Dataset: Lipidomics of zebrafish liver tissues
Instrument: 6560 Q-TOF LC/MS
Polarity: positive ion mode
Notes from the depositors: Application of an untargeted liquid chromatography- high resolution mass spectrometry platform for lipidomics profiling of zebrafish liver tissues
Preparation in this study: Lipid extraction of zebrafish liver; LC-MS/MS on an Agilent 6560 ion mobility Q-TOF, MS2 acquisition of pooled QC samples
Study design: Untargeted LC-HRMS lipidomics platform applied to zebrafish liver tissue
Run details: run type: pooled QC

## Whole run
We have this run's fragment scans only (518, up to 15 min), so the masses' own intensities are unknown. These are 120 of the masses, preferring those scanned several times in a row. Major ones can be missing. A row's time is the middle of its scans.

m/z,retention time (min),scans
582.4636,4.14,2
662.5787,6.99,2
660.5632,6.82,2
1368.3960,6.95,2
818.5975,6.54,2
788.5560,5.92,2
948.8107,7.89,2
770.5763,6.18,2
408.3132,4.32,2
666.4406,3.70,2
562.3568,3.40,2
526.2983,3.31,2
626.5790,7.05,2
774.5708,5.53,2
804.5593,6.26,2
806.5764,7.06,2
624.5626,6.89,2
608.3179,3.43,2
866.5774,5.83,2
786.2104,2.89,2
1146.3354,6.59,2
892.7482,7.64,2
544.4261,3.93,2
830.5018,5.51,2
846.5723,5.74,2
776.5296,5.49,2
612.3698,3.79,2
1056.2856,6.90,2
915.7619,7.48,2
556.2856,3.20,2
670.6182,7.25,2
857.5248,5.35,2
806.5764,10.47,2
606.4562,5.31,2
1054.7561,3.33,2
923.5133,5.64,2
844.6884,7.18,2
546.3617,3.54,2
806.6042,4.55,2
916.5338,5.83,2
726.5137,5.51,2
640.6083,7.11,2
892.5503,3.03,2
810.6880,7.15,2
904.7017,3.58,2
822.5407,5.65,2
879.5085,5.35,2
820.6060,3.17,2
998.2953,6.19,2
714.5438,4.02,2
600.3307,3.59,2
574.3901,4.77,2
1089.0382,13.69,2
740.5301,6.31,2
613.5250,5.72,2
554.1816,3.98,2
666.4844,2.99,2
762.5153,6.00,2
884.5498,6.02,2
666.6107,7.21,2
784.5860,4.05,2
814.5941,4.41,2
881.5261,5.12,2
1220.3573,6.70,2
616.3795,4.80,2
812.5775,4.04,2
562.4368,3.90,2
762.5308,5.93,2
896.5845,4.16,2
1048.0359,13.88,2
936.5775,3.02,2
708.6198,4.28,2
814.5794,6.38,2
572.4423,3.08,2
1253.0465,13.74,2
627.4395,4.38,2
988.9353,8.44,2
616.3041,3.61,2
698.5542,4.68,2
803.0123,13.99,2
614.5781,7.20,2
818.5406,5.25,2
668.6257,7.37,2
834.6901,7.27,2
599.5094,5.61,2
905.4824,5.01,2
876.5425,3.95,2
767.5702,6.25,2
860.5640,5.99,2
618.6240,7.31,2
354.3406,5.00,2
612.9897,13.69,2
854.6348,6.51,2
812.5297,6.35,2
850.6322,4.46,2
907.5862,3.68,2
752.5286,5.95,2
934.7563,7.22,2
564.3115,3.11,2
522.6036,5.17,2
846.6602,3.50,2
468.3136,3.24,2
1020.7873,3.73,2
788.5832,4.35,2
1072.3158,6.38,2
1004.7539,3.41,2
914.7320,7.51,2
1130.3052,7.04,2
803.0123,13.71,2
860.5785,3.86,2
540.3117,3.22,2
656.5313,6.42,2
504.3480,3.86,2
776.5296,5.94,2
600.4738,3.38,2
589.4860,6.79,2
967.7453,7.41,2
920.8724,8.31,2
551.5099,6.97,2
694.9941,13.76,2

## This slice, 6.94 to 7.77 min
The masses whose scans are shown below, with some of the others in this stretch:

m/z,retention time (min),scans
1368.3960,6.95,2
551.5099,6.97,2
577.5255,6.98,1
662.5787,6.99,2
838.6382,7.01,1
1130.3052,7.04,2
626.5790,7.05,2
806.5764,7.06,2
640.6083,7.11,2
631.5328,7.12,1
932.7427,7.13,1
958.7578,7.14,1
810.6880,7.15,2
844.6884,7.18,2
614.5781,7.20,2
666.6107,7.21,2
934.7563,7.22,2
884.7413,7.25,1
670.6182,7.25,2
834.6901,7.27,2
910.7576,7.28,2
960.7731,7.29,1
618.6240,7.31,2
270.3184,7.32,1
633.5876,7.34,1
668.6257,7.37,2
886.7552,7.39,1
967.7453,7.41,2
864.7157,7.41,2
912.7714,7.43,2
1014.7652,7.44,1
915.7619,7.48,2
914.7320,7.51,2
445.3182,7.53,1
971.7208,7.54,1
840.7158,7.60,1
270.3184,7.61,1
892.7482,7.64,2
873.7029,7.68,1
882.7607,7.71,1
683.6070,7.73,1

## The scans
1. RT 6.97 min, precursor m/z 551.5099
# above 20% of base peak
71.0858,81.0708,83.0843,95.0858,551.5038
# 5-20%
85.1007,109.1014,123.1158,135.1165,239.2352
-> Ion C35H67O4+, likely [M+H-H2O]+ of C35H68O5; structure open. (p = 0.86).
Assigned peaks: 551.5038 precursor; 239.2352 C16H31O+; 135.1165 C10H15+; 123.1158 C9H15+; 109.1014 C8H13+; 95.0858 C7H11+; 85.1007 C6H13+; 83.0843 C6H11+; 81.0708 C6H9+; 71.0858 C5H11+

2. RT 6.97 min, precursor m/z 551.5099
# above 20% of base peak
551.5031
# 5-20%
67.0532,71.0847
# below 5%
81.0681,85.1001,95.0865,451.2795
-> Ion formula probably C35H67O4+. (p = 0.82).
Assigned peaks: 551.5031 precursor; 85.1001 C6H13+; 71.0847 C5H11+; 67.0532 C5H7+

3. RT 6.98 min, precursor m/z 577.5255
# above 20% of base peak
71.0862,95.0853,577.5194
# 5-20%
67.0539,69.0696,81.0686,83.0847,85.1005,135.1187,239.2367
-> Ion C37H69O4+, likely [M+H-H2O]+ of C37H70O5; structure open. (p = 0.79).
Assigned peaks: 577.5194 precursor; 239.2367 C16H31O+; 95.0853 C7H11+; 85.1005 C6H13+; 83.0847 C6H11+; 71.0862 C5H11+; 69.0696 C5H9+; 67.0539 C5H7+

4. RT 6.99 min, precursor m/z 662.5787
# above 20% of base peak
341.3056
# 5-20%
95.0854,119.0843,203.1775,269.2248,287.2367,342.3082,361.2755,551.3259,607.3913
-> Lipid: DG 18:0_20:4 (C41H72O5, [M+NH4]+).
Assigned peaks: 341.3056 C21H41O3+; 287.2367 C20H31O+; 269.2248 C20H29+; 119.0843 C9H11+; 95.0854 C7H11+

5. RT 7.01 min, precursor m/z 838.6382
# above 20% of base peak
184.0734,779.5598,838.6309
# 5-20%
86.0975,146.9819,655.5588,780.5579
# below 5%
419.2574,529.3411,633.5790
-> Ion formula probably C46H90NNaO8P+. This scan alone may not settle the call. (p = 0.69).
Assigned peaks: 838.6309 precursor; 779.5598 C43H81NaO8P+ (C3H9N lost); 146.9819 C2H5NaO4P+

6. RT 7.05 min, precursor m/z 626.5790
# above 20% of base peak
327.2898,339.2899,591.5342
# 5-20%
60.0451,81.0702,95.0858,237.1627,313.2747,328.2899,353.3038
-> Composition C38H76NO5+; not identified further. (p = 1.00).
Assigned peaks: 591.5342 C38H71O4+ (H2O + NH3 lost); 353.3038 C22H41O3+; 339.2899 C21H39O3+; 327.2898 C20H39O3+; 313.2747 C19H37O3+; 237.1627 C18H21+; 95.0858 C7H11+; 81.0702 C6H9+

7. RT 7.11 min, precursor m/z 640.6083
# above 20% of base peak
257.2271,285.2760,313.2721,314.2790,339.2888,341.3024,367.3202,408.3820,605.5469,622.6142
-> No confident match or formula.

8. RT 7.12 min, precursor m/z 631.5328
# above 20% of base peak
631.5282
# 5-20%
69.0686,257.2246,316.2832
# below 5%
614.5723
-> Ion formula probably C38H72NaO5+. This ion alone may not settle the call.

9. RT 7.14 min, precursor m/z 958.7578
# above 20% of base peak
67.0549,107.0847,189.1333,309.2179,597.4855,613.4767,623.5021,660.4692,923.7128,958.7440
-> Neutral losses: H2O + NH3 to 923.7128. Fragments with one fitting formula: 107.0847 C8H11+, 67.0549 C5H7+.

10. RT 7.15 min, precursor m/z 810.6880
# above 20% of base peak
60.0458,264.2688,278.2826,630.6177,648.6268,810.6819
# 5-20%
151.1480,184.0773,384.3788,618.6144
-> Level 3: HexCer 42:2;O2 | C48H91NO8 | [M+H]+.
Assigned peaks: 810.6819 precursor; 648.6268 C42H82NO3+; 630.6177 C42H80NO2+; 618.6144 C41H80NO2+; 278.2826 C19H36N+; 264.2688 C18H34N+; 151.1480 C11H19+

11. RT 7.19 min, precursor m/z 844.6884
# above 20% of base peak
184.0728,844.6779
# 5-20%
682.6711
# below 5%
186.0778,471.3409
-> Fragments are those of a phosphatidylcholine. Mass fits PC 40:1, C48H94NO8P, as [M+H]+.
Assigned peaks: 844.6779 precursor; 682.6711 C43H88NO4+; 471.3409 C23H52O7P+; 184.0728 C5H15NO4P+

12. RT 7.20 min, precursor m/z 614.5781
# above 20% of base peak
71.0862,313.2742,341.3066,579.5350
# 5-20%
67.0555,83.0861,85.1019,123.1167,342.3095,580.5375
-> diacylglycerol; DG 16:0_18:0; C37H72O5; [M+NH4]+. Branching and the place of the chain on the backbone are not determined.
Assigned peaks: 579.5350 C37H71O4+ (H2O + NH3 lost); 341.3066 C21H41O3+; 313.2742 C19H37O3+; 123.1167 C9H15+; 85.1019 C6H13+; 83.0861 C6H11+; 71.0862 C5H11+

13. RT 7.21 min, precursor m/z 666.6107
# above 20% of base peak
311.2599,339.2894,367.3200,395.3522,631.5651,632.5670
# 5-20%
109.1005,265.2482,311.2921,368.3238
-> Ion formula probably C41H80NO5+. This scan alone may not settle the call. (p = 0.74).
Assigned peaks: 631.5651 C41H75O4+ (H2O + NH3 lost); 395.3522 C25H47O3+; 367.3200 C23H43O3+; 339.2894 C21H39O3+; 311.2921 C20H39O2+; 311.2599 C22H33N+•; 109.1005 C8H13+

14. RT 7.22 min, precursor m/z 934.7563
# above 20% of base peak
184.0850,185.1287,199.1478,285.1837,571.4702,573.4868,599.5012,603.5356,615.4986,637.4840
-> Ion formula probably C59H100NO7+. (p = 0.56).
Assigned peaks: 637.4840 C41H65O5+; 615.4986 C39H67O5+; 603.5356 C39H71O4+; 599.5012 C39H67O4+; 573.4868 C37H65O4+; 571.4702 C37H63O4+; 285.1837 C19H25O2+; 199.1478 C15H19+

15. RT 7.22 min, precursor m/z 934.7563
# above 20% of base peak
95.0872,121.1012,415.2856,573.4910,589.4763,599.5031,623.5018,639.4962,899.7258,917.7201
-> Ion formula probably C57H101NNaO7+. This ion alone may not settle the call. (p = 0.69).
Assigned peaks: 917.7201 C57H98NaO7+ (NH3 lost); 589.4763 C35H66NaO5+; 573.4910 C37H65O4+; 415.2856 C26H39O4+; 121.1012 C9H13+

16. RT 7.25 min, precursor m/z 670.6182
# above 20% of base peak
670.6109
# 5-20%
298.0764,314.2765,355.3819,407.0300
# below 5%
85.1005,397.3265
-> Ion formula probably C42H81NNaO3+. This ion alone may not settle the call.

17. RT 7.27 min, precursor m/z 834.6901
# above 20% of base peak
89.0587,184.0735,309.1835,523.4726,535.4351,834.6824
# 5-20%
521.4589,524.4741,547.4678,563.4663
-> Fragments with one fitting formula: 89.0587 C4H9O2+. Often a marker: 89.0587 (polyethylene glycol unit); isomers are possible.

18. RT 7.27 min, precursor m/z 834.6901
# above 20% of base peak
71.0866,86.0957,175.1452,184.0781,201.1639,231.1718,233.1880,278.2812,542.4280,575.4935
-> Ion formula probably C48H93NNaO8+. This ion alone may not settle the call. (p = 0.82).
Assigned peaks: 278.2812 C17H37NNa+; 233.1880 C14H26NaO+; 231.1718 C14H24NaO+; 201.1639 C15H21+; 86.0957 C5H12N+

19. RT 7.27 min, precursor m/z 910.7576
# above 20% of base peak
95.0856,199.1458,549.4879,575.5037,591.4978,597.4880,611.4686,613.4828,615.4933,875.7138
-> Ion formula probably C57H100NO7+. (p = 0.57).
Assigned peaks: 875.7138 C57H95O6+ (H2O + NH3 lost); 613.4828 C39H65O5+; 611.4686 C39H63O5+; 597.4880 C39H65O4+; 591.4978 C37H67O5+; 575.5037 C37H67O4+; 549.4879 C35H65O4+; 95.0856 C7H11+

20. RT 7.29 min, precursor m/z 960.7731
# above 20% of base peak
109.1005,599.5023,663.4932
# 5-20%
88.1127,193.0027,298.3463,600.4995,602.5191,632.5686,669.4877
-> Fragments with one fitting formula: 109.1005 C8H13+, 88.1127 C5H14N+.

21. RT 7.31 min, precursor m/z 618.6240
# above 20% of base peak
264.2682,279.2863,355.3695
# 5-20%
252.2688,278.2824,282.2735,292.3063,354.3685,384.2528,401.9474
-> ceramide; Cer 18:1;O2/23:0; C41H81NO3; [M+H-H2O]+.
Assigned peaks: 278.2824 C19H36N+; 264.2682 C18H34N+; 252.2688 C17H34N+

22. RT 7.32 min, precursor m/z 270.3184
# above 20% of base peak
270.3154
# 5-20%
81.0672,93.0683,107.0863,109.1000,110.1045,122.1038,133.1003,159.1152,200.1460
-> Ion formula probably C18H40N+. This scan alone may not settle the call.

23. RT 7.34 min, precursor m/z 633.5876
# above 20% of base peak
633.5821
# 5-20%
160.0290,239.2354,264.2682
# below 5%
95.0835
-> Ion formula probably C41H77O4+.

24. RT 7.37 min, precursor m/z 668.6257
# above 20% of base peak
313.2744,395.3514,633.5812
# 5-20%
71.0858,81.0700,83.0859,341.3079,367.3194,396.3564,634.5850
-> Level 3: DG 16:0_22:1 | C41H78O5 | [M+NH4]+.
Assigned peaks: 633.5812 C41H77O4+ (H2O + NH3 lost); 395.3514 C25H47O3+; 367.3194 C23H43O3+; 341.3079 C24H39N+•; 313.2744 C19H37O3+; 83.0859 C6H11+; 81.0700 C6H9+; 71.0858 C5H11+

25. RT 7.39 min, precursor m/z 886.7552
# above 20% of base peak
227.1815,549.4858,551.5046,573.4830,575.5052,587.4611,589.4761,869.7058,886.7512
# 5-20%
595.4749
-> Ion formula probably C55H100NO7+. The call may need more than this one scan.

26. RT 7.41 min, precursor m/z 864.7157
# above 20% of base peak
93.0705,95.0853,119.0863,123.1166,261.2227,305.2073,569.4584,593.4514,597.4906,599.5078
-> Composition C55H94NO6+; not identified further. (p = 0.95).
Assigned peaks: 597.4906 C39H65O4+; 569.4584 C37H61O4+; 261.2227 C18H29O+; 123.1166 C9H15+; 119.0863 C9H11+; 95.0853 C7H11+; 93.0705 C7H9+

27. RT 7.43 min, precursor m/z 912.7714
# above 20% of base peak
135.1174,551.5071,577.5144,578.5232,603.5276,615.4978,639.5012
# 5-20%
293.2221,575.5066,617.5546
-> Ion formula probably C57H102NO7+. (p = 0.89).
Assigned peaks: 639.5012 C41H67O5+; 615.4978 C39H67O5+; 551.5071 C38H65NO+•; 135.1174 C10H15+

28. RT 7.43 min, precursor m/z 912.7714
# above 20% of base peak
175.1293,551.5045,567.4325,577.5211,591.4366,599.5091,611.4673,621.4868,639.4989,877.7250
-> Ion formula probably C57H102NO7+. This scan alone may not settle the call. (p = 0.87).
Assigned peaks: 877.7250 C57H97O6+ (H2O + NH3 lost); 639.4989 C41H67O5+; 611.4673 C39H63O5+; 551.5045 C35H67O4+

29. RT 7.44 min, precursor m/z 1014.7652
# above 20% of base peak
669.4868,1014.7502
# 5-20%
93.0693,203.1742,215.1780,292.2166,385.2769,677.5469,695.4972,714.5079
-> Ion formula probably C67H100NO6+. (p = 0.66).
Assigned peaks: 1014.7502 precursor; 714.5079 C46H68NO5+; 677.5469 C45H73O4+; 669.4868 C45H65O4+; 385.2769 C28H35N+•; 292.2166 C22H28+•; 215.1780 C16H23+; 93.0693 C7H9+

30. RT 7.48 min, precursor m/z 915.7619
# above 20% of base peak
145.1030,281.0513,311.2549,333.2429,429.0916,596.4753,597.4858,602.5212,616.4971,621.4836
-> No confident match or formula.

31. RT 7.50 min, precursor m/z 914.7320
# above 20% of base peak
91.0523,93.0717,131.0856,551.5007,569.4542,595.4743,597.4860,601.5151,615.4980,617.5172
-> Composition C59H96NO6+; not identified further. (p = 0.97).
Assigned peaks: 615.4980 C39H67O5+; 601.5151 C39H69O4+; 597.4860 C39H65O4+; 569.4542 C37H61O4+; 551.5007 C35H67O4+; 131.0856 C10H11+

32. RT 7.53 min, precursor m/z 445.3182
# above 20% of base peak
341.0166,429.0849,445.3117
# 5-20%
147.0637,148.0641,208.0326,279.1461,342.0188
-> Reads as siloxane background ion. (p = 0.95)

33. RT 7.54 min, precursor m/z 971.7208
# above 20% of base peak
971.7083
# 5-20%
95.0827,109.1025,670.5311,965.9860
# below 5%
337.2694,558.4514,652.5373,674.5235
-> Ion formula probably C63H96NaO6+. This ion alone may not settle the call. (p = 0.86).
Assigned peaks: 971.7083 precursor; 652.5373 C41H73NaO4+•; 337.2694 C19H38NaO3+

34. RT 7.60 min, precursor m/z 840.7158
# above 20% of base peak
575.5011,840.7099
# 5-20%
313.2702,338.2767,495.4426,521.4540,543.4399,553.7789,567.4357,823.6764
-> Composition C53H94NO6+; not identified further. This scan alone may not settle the call. (p = 0.98).
Assigned peaks: 840.7099 precursor; 823.6764 C53H91O6+ (NH3 lost); 575.5011 C37H67O4+; 543.4399 C35H59O4+; 521.4540 C33H61O4+

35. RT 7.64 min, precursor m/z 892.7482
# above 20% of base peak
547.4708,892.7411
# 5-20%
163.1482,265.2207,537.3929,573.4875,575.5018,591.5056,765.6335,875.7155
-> Composition C57H98NO6+; not identified further. (p = 0.94).
Assigned peaks: 892.7411 precursor; 875.7155 C57H95O6+ (NH3 lost); 765.6335 C50H85O5+; 575.5018 C37H67O4+; 573.4875 C37H65O4+; 547.4708 C35H63O4+; 537.3929 C35H53O4+; 163.1482 C12H19+

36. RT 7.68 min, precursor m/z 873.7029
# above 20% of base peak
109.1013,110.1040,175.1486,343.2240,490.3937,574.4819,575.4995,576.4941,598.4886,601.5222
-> Ion formula probably C55H94NaO6+.
Assigned peaks: 601.5222 C39H69O4+; 598.4886 C37H67NaO4+•; 343.2240 C20H32NaO3+; 175.1486 C13H19+; 109.1013 C8H13+

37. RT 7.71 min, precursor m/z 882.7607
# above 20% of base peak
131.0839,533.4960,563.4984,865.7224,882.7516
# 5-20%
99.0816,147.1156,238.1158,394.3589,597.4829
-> Ion formula probably C56H100NO6+. This scan alone may not settle the call.

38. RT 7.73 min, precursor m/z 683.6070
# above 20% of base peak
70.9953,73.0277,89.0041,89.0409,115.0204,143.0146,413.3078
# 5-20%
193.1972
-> Ion formula probably C42H83O4S+. (p = 0.80).
Assigned peaks: 413.3078 C24H45O3S+; 115.0204 C5H7OS+; 89.0409 C4H9S+; 73.0277 C3H5O2+; 70.9953 C3H3S+

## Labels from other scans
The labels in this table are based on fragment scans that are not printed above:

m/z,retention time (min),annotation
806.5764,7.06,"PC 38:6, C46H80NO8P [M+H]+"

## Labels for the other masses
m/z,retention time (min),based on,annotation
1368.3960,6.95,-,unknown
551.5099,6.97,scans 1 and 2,probably C35H68O5 [M+H-H2O]+
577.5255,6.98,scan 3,probably C37H70O5 [M+H-H2O]+
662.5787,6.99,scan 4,"DG 18:0_20:4, C41H72O5 [M+NH4]+"
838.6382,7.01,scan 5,tentatively C46H90NNaO8P+
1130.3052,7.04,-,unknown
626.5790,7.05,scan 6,C38H76NO5+
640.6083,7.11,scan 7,unknown
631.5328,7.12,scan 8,tentatively C38H72NaO5+
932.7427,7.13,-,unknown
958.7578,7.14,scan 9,unknown
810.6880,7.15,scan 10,"HexCer 42:2;O2, C48H91NO8 [M+H]+"
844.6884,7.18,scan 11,"PC 40:1, C48H94NO8P [M+H]+"
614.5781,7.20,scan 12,"DG 16:0_18:0, C37H72O5 [M+NH4]+"
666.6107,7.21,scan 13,tentatively C41H80NO5+
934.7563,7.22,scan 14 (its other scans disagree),tentatively C59H100NO7+
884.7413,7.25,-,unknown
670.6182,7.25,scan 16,tentatively C42H81NNaO3+
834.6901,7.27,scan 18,tentatively C48H93NNaO8+
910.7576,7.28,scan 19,tentatively C57H100NO7+
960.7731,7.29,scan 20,unknown
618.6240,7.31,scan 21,"Cer 18:1;O2/23:0, C41H81NO3 [M+H-H2O]+"
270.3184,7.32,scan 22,tentatively C18H40N+
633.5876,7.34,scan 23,tentatively C41H77O4+
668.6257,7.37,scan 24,"DG 16:0_22:1, C41H78O5 [M+NH4]+"
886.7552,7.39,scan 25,tentatively C55H100NO7+
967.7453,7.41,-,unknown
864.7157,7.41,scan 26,C55H94NO6+
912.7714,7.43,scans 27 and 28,tentatively C57H102NO7+
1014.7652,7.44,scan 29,tentatively C67H100NO6+
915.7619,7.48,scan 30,unknown
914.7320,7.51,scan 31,C59H96NO6+
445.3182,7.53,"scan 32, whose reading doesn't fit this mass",unknown
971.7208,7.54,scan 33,tentatively C63H96NaO6+
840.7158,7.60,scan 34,probably C53H94NO6+
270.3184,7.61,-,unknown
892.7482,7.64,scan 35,C57H98NO6+
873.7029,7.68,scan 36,tentatively C55H94NaO6+
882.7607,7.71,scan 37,tentatively C56H100NO6+
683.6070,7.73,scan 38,tentatively C42H83O4S+